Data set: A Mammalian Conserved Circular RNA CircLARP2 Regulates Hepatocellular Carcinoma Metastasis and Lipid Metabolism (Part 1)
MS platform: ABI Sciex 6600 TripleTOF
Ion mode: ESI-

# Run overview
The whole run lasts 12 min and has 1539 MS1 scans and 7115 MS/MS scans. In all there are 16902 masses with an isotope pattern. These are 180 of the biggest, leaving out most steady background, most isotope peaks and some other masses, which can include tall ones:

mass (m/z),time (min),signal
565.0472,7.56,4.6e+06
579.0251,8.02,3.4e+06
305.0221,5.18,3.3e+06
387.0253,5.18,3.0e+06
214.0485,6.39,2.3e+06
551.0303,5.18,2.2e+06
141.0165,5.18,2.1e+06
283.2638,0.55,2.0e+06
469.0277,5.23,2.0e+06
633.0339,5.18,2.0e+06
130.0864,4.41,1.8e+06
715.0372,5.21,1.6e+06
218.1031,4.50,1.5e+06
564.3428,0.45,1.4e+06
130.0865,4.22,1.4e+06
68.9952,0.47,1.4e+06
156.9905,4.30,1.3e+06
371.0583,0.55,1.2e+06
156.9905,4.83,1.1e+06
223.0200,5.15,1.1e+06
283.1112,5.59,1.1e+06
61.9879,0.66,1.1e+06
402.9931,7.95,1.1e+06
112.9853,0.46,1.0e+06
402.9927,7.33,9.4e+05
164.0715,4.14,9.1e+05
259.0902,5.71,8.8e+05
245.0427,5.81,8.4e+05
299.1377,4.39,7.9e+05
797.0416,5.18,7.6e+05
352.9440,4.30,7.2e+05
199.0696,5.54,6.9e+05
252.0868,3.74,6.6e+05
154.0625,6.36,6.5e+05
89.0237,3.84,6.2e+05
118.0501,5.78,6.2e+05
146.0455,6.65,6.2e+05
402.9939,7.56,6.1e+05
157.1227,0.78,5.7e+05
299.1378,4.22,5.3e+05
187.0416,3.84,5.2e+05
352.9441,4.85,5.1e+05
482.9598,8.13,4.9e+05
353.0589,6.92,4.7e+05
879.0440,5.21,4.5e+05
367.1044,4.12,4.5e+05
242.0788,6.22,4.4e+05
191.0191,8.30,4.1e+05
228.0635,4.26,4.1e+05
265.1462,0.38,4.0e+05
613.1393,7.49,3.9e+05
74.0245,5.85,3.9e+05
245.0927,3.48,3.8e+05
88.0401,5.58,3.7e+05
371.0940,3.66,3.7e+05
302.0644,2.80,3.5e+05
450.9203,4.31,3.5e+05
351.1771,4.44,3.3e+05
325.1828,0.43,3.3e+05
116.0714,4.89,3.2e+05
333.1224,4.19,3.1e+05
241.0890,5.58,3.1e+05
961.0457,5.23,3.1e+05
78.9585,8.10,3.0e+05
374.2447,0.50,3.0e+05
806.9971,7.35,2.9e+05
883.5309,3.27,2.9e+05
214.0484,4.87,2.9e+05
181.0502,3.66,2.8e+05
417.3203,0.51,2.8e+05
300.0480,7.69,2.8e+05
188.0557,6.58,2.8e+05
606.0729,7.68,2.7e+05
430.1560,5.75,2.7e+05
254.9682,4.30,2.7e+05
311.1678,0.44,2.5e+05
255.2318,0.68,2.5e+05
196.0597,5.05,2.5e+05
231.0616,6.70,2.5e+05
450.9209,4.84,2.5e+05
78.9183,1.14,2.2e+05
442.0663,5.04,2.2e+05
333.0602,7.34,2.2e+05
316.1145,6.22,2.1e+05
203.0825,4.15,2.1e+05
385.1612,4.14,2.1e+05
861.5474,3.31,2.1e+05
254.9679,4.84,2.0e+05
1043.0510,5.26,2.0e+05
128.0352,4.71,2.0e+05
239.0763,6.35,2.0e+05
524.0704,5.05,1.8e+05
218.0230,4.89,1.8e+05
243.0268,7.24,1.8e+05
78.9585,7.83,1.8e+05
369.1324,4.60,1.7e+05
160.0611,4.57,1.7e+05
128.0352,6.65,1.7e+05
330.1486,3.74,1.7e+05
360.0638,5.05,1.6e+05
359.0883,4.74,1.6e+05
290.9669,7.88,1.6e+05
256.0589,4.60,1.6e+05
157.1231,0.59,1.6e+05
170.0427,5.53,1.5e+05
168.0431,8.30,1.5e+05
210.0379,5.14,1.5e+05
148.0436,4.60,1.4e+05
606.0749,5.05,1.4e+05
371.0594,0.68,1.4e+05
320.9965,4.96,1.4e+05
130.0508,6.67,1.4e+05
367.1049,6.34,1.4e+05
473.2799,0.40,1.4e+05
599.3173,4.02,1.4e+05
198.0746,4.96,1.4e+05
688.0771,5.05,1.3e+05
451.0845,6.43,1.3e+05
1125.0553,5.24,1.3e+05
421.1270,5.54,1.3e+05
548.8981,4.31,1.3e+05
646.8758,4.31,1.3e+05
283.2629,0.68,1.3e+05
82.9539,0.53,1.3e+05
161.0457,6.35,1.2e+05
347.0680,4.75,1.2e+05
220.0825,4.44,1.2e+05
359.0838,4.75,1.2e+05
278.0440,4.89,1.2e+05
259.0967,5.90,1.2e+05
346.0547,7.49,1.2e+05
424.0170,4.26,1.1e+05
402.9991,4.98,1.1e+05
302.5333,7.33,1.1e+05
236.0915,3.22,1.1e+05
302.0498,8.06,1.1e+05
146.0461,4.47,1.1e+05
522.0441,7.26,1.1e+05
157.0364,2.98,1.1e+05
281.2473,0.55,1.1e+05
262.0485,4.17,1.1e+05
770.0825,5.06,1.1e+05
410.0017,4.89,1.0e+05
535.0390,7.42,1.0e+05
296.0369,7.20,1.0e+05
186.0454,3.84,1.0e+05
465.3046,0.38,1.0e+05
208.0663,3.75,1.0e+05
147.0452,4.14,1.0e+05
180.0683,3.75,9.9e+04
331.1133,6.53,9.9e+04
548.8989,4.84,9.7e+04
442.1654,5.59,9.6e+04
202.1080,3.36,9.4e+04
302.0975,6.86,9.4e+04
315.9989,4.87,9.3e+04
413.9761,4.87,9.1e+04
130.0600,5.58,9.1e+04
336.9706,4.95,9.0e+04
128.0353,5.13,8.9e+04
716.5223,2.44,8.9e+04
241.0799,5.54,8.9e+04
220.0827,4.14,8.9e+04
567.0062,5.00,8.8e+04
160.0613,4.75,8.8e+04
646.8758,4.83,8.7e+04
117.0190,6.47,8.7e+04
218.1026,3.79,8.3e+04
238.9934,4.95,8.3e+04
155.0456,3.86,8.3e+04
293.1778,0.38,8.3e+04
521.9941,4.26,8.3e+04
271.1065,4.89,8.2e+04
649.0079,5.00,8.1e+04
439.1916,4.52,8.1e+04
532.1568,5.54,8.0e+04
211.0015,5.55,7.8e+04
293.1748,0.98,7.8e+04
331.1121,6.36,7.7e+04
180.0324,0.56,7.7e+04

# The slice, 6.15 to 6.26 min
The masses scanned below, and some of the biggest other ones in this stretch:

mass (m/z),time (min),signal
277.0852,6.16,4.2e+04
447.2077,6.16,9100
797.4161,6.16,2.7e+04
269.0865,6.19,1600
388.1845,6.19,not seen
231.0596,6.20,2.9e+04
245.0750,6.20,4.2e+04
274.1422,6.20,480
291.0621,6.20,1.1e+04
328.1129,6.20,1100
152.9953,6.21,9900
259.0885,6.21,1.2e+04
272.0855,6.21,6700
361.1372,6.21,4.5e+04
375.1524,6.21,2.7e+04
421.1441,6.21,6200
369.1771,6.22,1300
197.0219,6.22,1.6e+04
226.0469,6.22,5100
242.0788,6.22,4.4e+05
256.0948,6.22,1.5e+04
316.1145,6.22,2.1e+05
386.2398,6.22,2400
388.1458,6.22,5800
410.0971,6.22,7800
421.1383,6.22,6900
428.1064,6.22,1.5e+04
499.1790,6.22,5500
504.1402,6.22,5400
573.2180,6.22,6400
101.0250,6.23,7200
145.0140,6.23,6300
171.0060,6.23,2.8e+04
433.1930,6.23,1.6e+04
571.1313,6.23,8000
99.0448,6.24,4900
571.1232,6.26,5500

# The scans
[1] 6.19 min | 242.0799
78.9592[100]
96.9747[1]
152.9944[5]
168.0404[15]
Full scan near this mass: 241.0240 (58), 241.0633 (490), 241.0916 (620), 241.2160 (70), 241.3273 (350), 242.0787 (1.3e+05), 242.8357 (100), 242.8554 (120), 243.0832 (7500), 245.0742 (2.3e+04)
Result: The ion is C7H17NO6P-. Estimated probability 1.00. Class: Organic phosphoric acids and derivatives.
Annotated peaks: 78.9592: O3P-

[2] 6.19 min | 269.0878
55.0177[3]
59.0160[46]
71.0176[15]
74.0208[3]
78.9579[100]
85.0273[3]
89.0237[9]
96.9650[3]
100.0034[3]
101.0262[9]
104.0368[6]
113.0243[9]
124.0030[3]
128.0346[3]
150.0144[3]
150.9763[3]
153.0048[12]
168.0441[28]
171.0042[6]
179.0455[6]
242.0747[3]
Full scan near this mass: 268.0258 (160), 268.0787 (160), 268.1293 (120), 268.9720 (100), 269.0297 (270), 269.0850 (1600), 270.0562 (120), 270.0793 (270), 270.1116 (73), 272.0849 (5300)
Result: The ion is C9H17O9-. This scan alone may not settle the call. Much of the strong signal is not assigned to this ion.

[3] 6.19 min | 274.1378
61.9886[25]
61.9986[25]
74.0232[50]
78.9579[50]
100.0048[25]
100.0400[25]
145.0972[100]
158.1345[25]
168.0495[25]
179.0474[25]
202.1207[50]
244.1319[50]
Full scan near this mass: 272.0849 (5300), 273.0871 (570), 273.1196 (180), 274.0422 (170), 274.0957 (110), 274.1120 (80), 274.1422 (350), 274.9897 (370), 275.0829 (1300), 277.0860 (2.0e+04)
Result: Fragments with one fitting formula: 145.0972 C6H13N2O2-.

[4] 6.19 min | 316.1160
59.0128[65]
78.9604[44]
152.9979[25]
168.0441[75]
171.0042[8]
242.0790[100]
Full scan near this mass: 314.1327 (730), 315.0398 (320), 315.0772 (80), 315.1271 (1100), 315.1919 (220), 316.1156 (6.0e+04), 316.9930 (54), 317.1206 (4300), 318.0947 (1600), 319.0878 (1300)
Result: Glycero-3-phosphocholine, C[N+](C)(C)CCOP(=O)([O-])OCC(O)CO; C8H20NO6P, [M+CH3COO]-. No standard was run. Estimated probability 0.99.
Structure candidates for C8H20NO6P [M+CH3COO]-, most likely first: Glycero-3-phosphocholine, C[N+](C)(C)CCOP(=O)([O-])OCC(O)CO 99%; not listed 1%
Annotated peaks: 59.0128: C2H3O2-; 78.9604: O3P- metaphosphate; 168.0441: C4H11NO4P-; 242.0790: C7H17NO6P- (*[N+](C)(C)CCOP(=O)([O-])OCC(O)CO)

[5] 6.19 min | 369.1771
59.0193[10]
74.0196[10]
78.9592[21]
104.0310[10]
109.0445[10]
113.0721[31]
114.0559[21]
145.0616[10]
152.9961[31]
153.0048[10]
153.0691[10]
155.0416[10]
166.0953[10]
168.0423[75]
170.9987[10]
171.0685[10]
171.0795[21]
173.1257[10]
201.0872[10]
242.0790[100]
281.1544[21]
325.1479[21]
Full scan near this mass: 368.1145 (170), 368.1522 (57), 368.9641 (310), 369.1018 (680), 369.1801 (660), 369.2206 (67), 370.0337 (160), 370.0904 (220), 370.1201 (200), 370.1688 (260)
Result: Fragments with one fitting formula: 114.0559 C5H8NO2-, 113.0721 C5H9N2O-. The spectrum may be mixed.

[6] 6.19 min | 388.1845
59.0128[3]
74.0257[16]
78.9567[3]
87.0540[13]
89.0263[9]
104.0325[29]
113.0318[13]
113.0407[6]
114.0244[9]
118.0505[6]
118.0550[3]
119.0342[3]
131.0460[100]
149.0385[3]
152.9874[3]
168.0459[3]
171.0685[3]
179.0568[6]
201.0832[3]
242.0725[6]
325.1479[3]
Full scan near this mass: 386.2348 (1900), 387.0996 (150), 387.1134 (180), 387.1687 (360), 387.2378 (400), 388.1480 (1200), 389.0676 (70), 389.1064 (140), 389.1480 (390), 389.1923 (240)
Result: Fragments with one fitting formula: 118.0505 C4H8NO3-, 113.0407 C9H5-, 74.0257 C2H4NO2-. Often a marker: 74.0257 (glycinate); isomers are possible.

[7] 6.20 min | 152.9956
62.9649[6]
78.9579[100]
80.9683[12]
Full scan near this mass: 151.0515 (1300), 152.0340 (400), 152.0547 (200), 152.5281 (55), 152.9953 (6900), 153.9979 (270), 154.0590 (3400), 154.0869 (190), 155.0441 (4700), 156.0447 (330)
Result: The ion is C3H6O5P-. Estimated probability 0.91.
Annotated peaks: 78.9579: O3P- (C3H6O2 lost)

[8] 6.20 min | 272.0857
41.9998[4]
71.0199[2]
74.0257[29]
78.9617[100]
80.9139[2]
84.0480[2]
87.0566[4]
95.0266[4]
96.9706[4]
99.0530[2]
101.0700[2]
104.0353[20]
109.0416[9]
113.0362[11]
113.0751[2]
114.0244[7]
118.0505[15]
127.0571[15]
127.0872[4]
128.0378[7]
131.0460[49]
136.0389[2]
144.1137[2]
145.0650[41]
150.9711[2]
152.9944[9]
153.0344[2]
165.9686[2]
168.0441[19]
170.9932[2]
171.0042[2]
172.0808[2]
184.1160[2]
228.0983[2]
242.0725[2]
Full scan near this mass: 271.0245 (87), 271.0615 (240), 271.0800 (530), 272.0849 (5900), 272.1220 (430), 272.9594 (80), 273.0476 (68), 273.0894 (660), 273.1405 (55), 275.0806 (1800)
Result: Fragments with one fitting formula: 118.0505 C4H8NO3-, 104.0353 C3H6NO3-, 74.0257 C2H4NO2-. Often a marker: 74.0257 (glycinate); isomers are possible.

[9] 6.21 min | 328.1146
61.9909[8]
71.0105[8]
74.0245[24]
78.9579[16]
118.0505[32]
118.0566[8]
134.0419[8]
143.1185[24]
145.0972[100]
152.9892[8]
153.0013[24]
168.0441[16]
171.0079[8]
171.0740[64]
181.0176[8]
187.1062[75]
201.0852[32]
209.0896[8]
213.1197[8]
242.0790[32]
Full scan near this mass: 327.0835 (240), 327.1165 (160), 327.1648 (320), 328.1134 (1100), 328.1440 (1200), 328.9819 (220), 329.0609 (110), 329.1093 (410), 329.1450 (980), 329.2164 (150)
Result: Fragments with one fitting formula: 145.0972 C6H13N2O2-, 118.0505 C4H8NO3-, 74.0245 C2H4NO2-. Often a marker: 74.0245 (glycinate); isomers are possible. The spectrum may be mixed.

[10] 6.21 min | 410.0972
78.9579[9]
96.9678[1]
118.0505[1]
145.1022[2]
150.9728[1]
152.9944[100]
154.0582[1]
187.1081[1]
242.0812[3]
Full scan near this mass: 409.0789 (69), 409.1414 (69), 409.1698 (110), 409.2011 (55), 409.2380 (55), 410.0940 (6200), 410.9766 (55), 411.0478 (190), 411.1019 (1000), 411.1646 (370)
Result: Unknown.

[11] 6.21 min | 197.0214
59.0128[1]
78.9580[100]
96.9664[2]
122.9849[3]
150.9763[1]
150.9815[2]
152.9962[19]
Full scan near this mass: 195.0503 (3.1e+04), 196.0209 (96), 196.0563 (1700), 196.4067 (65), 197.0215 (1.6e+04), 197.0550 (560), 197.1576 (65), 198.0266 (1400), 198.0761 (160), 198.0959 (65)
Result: Likely formula C5H11O6P ([M-H]-, ion C5H10O6P-). Estimated probability 0.97.
Structure candidates for C5H11O6P [M-H]-, most likely first: C=COP(=O)(O)OCC(O)CO (in silico) 7%; (3-ethenoxy-2-hydroxypropyl) dihydrogen phosphate, C=COCC(O)COP(=O)(O)O 4%; not listed 89%
Annotated peaks: 78.9580: O3P-; 152.9962: C3H6O5P- (C2H4O lost)

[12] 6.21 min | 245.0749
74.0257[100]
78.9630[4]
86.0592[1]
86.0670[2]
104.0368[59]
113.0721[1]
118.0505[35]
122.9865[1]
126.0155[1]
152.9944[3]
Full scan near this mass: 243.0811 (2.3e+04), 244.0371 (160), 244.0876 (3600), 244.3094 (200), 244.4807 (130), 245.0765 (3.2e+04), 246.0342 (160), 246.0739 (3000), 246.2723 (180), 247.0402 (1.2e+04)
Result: Ion formula probably C7H12F3N2O4-. Another ion of the same compound would help confirm this. Estimated probability 0.65.
Annotated peaks: 74.0257: C2H4NO2-; 118.0505: C4H8NO3-

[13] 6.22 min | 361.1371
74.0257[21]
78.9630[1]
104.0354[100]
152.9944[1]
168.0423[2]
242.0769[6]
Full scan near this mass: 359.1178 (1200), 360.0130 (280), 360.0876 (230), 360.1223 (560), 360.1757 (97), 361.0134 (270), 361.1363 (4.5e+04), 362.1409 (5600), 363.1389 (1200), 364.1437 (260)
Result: Fragments with one fitting formula: 104.0354 C3H6NO3-, 74.0257 C2H4NO2-. Often a marker: 74.0257 (glycinate); isomers are possible. Candidate ion formulas, none certain: C13H21N4O8-, score 0.33.

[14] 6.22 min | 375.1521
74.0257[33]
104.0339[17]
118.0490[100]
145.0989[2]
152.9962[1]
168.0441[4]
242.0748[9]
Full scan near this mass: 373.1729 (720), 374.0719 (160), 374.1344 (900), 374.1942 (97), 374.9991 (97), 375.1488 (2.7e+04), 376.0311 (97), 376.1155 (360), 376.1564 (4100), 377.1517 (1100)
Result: Fragments with one fitting formula: 74.0257 C2H4NO2-. Often a marker: 74.0257 (glycinate); isomers are possible. Candidate ion formulas, none certain: C14H23N4O8-, score 0.23.

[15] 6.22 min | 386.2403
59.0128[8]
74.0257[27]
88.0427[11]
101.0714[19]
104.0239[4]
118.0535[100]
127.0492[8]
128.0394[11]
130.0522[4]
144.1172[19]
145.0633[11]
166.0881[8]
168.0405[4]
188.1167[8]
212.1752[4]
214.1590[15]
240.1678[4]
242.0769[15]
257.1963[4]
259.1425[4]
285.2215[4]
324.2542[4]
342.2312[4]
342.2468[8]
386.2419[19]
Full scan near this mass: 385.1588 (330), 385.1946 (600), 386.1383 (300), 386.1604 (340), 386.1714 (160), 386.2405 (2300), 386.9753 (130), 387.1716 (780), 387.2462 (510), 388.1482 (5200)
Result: Fragments with one fitting formula: 101.0714 C4H9N2O-, 74.0257 C2H4NO2-, 59.0128 C2H3O2-. Often a marker: 74.0257 (glycinate); isomers are possible.

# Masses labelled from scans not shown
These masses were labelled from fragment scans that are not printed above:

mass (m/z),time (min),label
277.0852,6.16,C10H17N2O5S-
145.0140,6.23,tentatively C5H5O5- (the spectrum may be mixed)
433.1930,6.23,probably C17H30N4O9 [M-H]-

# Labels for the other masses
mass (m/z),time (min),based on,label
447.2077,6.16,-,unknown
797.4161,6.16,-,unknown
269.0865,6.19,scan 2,probably C9H17O9- (the spectrum may be mixed)
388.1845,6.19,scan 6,unknown
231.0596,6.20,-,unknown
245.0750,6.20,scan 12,tentatively C7H12F3N2O4-
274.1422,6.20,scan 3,unknown
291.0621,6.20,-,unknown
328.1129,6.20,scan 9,unknown
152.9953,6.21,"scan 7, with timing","C3H6O5P-, probably an in-source fragment of the molecule that gives 197.0219 (C5H11O6P)"
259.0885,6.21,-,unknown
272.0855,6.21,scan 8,unknown
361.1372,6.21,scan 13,unknown
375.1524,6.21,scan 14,unknown
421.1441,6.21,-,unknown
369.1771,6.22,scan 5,unknown
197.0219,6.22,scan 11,probably C5H11O6P [M-H]-
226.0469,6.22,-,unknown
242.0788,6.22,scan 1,C7H17NO6P-
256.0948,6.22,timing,probably [M-H]- of the molecule that gives 316.1145 (Glycero-3-phosphocholine)
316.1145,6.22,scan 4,"Glycero-3-phosphocholine, C8H20NO6P [M+CH3COO]-"
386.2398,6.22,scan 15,unknown
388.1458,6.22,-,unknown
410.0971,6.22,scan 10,unknown
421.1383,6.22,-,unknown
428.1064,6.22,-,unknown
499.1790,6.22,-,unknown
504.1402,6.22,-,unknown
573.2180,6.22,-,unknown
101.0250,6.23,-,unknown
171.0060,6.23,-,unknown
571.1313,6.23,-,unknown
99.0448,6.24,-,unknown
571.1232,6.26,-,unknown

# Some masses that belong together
- At 6.22 min, 2 masses probably come from one molecule, Glycero-3-phosphocholine (C8H20NO6P): 316.1145 [M+CH3COO]- and 256.0948 [M-H]-.
- At 6.22 min, 2 masses probably come from one molecule, C5H11O6P: 197.0219 [M-H]- and 152.9953 fragment.